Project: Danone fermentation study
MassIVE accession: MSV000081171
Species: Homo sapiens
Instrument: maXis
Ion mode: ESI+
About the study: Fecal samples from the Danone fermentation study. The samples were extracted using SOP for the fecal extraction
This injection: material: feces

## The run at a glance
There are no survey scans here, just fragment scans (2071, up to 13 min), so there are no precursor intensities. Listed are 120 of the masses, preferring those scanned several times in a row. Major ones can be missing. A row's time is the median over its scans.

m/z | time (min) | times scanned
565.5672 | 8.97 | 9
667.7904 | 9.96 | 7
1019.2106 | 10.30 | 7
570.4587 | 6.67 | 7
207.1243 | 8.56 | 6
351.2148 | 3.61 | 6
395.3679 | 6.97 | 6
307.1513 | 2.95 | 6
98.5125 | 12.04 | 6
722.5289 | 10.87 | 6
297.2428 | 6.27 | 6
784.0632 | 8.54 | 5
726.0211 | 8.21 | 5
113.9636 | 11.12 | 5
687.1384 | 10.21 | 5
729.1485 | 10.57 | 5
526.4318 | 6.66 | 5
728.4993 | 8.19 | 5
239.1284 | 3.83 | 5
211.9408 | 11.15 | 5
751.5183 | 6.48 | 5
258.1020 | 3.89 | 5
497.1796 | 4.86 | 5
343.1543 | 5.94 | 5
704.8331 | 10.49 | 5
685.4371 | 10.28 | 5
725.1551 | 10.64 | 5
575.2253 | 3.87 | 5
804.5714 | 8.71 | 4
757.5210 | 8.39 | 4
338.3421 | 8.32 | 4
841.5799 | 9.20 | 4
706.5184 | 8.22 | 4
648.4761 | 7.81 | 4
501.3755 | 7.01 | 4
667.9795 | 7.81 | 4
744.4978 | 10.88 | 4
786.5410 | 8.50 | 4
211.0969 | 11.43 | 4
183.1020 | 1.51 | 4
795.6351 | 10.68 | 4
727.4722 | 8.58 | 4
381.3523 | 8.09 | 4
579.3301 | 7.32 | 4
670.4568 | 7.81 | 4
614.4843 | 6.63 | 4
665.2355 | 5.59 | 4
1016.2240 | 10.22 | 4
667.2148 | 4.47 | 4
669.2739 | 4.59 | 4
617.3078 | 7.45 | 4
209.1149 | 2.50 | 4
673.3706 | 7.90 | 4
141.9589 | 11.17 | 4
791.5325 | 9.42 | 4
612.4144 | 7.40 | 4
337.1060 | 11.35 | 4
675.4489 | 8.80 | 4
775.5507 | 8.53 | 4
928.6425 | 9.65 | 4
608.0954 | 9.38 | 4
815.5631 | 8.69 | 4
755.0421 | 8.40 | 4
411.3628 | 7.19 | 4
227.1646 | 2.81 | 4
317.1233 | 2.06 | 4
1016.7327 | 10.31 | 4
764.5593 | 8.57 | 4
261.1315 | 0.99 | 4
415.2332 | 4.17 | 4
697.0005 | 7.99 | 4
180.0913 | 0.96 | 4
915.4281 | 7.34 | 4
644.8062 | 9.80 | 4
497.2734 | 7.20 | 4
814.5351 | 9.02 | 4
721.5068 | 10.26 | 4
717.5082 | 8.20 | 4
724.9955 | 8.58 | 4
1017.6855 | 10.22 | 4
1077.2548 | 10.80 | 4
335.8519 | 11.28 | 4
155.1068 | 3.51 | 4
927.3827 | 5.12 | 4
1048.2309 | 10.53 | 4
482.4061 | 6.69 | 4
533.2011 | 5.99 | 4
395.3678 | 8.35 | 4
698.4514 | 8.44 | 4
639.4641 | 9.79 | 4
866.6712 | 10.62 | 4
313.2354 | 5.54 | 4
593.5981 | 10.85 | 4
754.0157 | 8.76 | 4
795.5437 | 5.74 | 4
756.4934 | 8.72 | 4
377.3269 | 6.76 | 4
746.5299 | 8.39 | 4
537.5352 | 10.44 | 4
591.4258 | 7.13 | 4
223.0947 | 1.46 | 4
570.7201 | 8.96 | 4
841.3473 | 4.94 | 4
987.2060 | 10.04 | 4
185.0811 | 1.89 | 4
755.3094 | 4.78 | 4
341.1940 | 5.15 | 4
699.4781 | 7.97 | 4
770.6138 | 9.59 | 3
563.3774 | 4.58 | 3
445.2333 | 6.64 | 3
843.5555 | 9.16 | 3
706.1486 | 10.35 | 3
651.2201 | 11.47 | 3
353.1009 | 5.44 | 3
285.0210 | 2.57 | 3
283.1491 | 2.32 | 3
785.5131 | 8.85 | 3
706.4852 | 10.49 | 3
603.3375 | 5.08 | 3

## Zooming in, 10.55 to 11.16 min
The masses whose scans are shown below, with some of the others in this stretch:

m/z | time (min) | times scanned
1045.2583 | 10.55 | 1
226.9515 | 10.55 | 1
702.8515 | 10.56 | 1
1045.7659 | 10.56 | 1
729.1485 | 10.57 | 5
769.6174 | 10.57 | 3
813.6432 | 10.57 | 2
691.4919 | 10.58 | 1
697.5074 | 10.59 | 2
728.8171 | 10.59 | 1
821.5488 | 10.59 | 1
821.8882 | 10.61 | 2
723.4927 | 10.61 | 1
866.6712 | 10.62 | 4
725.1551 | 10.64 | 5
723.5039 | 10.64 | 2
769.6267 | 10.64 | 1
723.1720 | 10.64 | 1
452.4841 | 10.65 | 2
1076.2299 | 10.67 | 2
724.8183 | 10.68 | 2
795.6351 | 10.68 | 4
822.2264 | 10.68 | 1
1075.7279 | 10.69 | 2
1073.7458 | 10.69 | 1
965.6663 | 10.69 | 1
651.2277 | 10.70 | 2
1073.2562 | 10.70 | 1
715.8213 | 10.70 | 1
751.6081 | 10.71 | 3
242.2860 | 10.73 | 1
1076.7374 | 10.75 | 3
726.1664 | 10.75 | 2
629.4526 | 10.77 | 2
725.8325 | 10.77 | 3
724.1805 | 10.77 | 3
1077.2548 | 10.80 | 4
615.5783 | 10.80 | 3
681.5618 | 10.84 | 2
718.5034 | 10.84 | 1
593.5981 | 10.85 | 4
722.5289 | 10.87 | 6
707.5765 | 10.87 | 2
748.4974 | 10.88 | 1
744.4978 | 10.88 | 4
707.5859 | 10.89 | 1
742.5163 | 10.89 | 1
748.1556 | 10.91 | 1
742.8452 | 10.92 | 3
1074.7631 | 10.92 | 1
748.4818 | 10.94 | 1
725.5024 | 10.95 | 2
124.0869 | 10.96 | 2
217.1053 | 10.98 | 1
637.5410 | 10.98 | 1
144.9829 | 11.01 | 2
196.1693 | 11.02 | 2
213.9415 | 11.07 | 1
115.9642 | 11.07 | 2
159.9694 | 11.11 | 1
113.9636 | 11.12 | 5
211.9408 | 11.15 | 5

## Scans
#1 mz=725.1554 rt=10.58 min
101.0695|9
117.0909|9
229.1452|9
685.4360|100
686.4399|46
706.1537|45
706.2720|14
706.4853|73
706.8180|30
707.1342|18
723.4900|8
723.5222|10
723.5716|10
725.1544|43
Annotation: Formula: undetermined. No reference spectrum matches.

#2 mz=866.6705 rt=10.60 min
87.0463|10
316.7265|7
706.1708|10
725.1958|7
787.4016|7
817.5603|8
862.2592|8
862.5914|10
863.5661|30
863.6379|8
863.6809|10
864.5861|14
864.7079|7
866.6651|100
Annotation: Ion formula probably C48H93NNaO10+. Another ion of the same compound would help confirm this.

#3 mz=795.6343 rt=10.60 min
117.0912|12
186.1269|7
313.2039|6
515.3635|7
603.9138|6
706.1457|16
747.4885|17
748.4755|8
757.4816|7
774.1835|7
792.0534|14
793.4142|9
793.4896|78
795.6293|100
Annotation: Low-mass fragments fit 117.0912 C6H13O2+. Formula: undetermined. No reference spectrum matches.

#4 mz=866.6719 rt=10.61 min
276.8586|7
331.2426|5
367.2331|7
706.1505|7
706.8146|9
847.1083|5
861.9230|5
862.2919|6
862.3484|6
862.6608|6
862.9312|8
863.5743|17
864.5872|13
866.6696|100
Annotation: Ion formula probably C48H93NNaO10+. Another ion of the same compound would help confirm this.

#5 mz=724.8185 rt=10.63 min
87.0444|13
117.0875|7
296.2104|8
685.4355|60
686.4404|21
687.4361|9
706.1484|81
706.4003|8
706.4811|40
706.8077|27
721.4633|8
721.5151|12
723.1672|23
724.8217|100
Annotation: Precursor loses H2O to 706.8077. Low-mass fragments fit 87.0444 C4H7O2+. Formula: undetermined. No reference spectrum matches.

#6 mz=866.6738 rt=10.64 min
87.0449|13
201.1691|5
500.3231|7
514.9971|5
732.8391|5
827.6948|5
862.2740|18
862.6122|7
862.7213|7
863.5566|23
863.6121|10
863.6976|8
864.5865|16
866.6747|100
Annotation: Low-mass fragments fit 87.0449 C4H7O2+. Formula: undetermined. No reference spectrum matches.

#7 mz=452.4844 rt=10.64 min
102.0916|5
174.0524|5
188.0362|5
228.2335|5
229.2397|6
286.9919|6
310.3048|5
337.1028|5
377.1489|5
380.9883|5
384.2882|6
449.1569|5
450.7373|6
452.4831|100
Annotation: Ion formula probably C30H62NO+. This scan alone may not settle the call.

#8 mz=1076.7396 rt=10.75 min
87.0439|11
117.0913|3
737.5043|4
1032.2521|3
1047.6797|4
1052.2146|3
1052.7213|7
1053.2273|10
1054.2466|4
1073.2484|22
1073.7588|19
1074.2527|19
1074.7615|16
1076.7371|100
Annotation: Low-mass fragments fit 117.0913 C6H13O2+, 87.0439 C4H7O2+. Formula: undetermined. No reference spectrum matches.

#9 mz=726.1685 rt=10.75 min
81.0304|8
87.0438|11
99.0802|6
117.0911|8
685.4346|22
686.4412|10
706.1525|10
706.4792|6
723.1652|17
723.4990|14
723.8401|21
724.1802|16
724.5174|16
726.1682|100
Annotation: Low-mass fragments fit 117.0911 C6H13O2+, 87.0438 C4H7O2+. Formula: undetermined. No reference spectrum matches.

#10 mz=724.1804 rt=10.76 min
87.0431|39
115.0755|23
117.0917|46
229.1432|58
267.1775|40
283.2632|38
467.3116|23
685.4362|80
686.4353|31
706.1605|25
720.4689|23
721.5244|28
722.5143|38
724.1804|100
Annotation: Low-mass fragments fit 117.0917 C6H13O2+, 115.0755 C6H11O2+, 87.0431 C4H7O2+. Formula: undetermined. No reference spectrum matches.

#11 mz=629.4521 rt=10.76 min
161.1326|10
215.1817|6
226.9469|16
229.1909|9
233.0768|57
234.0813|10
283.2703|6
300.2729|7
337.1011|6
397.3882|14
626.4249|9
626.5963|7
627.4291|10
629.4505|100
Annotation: Ion formula probably C37H61N2O6+. This scan alone may not settle the call.

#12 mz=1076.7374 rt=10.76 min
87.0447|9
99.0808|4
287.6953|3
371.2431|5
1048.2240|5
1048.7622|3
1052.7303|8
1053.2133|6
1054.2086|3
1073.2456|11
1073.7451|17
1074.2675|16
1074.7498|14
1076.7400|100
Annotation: Low-mass fragments fit 99.0808 C6H11O+, 87.0447 C4H7O2+. Formula: undetermined. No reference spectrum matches.

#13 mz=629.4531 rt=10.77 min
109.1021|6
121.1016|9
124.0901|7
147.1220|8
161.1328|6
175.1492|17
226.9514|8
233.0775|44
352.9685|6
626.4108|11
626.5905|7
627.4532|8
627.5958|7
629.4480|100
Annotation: Ion formula probably C37H61N2O6+. This scan alone may not settle the call.

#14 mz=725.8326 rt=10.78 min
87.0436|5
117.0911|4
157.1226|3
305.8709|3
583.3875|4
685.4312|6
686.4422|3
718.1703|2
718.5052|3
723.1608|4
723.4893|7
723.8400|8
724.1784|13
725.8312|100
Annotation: Low-mass fragments fit 157.1226 C9H17O2+, 117.0911 C6H13O2+, 87.0436 C4H7O2+. Formula: undetermined. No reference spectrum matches.

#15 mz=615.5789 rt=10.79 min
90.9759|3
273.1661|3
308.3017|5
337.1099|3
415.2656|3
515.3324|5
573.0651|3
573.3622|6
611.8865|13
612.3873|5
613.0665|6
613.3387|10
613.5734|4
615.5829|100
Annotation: Ion formula probably C38H76N2NaO2+. Another ion of the same compound would help confirm this.

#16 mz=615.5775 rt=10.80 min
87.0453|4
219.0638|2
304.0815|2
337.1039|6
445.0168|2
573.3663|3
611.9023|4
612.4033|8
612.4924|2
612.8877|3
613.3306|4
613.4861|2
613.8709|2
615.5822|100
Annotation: Ion formula probably C38H76N2NaO2+. Another ion of the same compound would help confirm this.

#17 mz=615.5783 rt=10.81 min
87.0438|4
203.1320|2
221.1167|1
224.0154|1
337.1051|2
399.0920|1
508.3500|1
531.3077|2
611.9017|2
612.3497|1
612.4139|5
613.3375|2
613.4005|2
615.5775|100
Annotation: Ion formula probably C38H76N2NaO2+. Another ion of the same compound would help confirm this.

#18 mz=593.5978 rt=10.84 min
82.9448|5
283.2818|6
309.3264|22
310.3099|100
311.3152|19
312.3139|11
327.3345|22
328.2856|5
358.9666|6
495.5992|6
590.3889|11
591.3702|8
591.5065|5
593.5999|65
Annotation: [M+H]+ of C38H76N2O2; probably CCCCCCCCCCCCCCCCCC(=O)NCCNC(=O)CCCCCCCCCCCCCCCCC or a near isomer.
Fragment ions:
- 593.5999 = precursor
- 310.3099 = C20H40NO+
- 309.3264 = C20H41N2+

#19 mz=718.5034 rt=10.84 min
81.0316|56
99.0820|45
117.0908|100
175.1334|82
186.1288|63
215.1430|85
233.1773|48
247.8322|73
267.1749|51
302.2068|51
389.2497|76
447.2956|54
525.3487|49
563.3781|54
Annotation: Formula: undetermined. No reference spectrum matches.

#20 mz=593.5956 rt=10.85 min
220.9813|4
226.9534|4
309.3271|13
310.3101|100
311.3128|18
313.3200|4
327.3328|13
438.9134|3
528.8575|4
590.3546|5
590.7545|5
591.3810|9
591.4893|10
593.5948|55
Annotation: Tentatively CCCCCCCCCCCCCCCCCC(=O)NCCNC(=O)CCCCCCCCCCCCCCCCC or a related isomer (C38H76N2O2, [M+H]+). This scan alone may not settle the call.
Fragment ions:
- 593.5948 = precursor
- 310.3101 = C20H40NO+
- 309.3271 = C20H41N2+

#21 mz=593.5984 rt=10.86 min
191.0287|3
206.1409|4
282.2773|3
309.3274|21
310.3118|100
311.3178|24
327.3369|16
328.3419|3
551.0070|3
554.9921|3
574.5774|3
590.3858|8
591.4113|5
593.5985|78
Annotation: [M+H]+ of C38H76N2O2; probably CCCCCCCCCCCCCCCCCC(=O)NCCNC(=O)CCCCCCCCCCCCCCCCC or a near isomer.
Fragment ions:
- 593.5985 = precursor
- 327.3369 = C20H43N2O+
- 310.3118 = C20H40NO+
- 309.3274 = C20H41N2+

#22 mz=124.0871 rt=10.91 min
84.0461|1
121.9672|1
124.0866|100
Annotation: The ion is C6H10N3+. This scan alone may not settle the call.

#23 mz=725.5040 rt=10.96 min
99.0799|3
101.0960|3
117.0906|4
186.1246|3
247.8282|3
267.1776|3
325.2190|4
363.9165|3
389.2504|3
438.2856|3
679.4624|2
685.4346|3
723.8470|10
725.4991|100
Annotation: Precursor loses C2H6O to 679.4624. Formula: undetermined. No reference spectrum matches.

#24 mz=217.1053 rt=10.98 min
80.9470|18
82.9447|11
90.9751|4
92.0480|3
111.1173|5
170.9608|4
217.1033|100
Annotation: Reads as inorganic or metal-containing ion.

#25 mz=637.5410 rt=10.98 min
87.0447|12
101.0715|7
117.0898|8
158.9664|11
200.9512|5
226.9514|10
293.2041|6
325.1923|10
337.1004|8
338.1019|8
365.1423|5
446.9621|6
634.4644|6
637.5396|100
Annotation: Reads as inorganic or metal-containing ion. This scan alone may not settle the call.

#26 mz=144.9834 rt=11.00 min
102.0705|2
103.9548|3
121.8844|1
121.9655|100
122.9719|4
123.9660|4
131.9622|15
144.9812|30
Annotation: Reads as inorganic or metal-containing ion.

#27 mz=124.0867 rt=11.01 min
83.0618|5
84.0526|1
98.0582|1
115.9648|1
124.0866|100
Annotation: Ion formula probably C6H10N3+.

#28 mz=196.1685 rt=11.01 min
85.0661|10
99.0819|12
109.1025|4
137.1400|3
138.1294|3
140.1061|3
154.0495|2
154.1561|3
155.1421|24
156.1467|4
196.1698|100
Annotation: Ion formula probably C12H22NO+. This scan alone may not settle the call.

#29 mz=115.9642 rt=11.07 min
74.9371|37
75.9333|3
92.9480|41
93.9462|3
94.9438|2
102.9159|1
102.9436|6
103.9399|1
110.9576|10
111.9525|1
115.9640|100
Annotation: Reads as inorganic or metal-containing ion.

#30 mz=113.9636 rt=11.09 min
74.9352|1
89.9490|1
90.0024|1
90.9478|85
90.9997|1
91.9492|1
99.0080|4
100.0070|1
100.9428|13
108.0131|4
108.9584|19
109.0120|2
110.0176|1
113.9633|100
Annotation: Reads as inorganic or metal-containing ion.

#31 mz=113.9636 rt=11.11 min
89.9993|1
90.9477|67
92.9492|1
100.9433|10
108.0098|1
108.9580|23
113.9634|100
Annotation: Reads as inorganic or metal-containing ion.

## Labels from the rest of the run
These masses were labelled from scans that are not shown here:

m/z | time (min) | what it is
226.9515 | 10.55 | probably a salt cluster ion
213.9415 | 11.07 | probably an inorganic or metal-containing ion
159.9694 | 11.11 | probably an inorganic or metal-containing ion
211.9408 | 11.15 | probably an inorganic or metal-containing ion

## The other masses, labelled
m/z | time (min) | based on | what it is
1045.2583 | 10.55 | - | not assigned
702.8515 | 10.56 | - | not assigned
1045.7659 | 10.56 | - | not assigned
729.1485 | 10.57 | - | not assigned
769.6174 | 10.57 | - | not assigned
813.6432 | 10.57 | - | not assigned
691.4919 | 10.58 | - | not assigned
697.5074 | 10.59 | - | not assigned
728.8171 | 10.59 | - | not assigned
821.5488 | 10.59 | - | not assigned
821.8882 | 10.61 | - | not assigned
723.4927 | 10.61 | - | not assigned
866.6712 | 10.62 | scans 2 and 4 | tentatively C48H93NNaO10+
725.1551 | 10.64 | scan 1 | not assigned
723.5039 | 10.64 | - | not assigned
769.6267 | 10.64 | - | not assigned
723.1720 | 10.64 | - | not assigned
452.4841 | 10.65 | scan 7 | tentatively C30H62NO+
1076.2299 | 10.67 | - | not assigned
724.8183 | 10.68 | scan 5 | not assigned
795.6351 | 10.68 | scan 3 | not assigned
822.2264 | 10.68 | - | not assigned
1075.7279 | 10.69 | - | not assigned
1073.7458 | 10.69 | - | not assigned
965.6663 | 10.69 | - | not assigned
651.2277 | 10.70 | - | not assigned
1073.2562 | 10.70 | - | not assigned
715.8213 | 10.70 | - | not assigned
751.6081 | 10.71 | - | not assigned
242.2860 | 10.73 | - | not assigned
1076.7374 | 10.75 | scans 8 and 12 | not assigned
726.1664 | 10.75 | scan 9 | not assigned
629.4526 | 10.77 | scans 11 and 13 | tentatively C37H61N2O6+
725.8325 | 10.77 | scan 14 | not assigned
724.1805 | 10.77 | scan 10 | not assigned
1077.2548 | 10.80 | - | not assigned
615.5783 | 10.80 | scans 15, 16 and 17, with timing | probably [M+Na]+ of the molecule that gives 593.5981 (C38H76N2O2), usually a lab contaminant
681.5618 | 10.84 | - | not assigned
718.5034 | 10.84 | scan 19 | not assigned
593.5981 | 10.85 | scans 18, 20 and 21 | likely CCCCCCCCCCCCCCCCCC(=O)NCCNC(=O)CCCCCCCCCCCCCCCCC or an isomer, C38H76N2O2 [M+H]+, usually a lab contaminant
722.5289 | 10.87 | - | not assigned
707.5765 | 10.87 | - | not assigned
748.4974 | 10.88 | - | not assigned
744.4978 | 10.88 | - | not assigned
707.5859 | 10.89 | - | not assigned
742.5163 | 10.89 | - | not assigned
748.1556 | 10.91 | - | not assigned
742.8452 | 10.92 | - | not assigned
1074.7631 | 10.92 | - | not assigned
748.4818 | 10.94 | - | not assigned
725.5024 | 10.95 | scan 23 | not assigned
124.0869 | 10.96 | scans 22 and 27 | probably C6H10N3+
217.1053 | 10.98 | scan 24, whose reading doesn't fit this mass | not assigned
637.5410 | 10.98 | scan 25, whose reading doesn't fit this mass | not assigned
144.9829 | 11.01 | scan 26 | probably an inorganic or metal-containing ion
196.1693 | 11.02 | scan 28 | tentatively C12H22NO+
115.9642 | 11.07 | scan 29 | probably an inorganic or metal-containing ion
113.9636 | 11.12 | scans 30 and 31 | probably an inorganic or metal-containing ion

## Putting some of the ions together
- At 10.85 min, 2 masses probably come from one molecule, likely CCCCCCCCCCCCCCCCCC(=O)NCCNC(=O)CCCCCCCCCCCCCCCCC or an isomer (C38H76N2O2), usually a lab contaminant: 593.5981 [M+H]+ and 615.5783 [M+Na]+.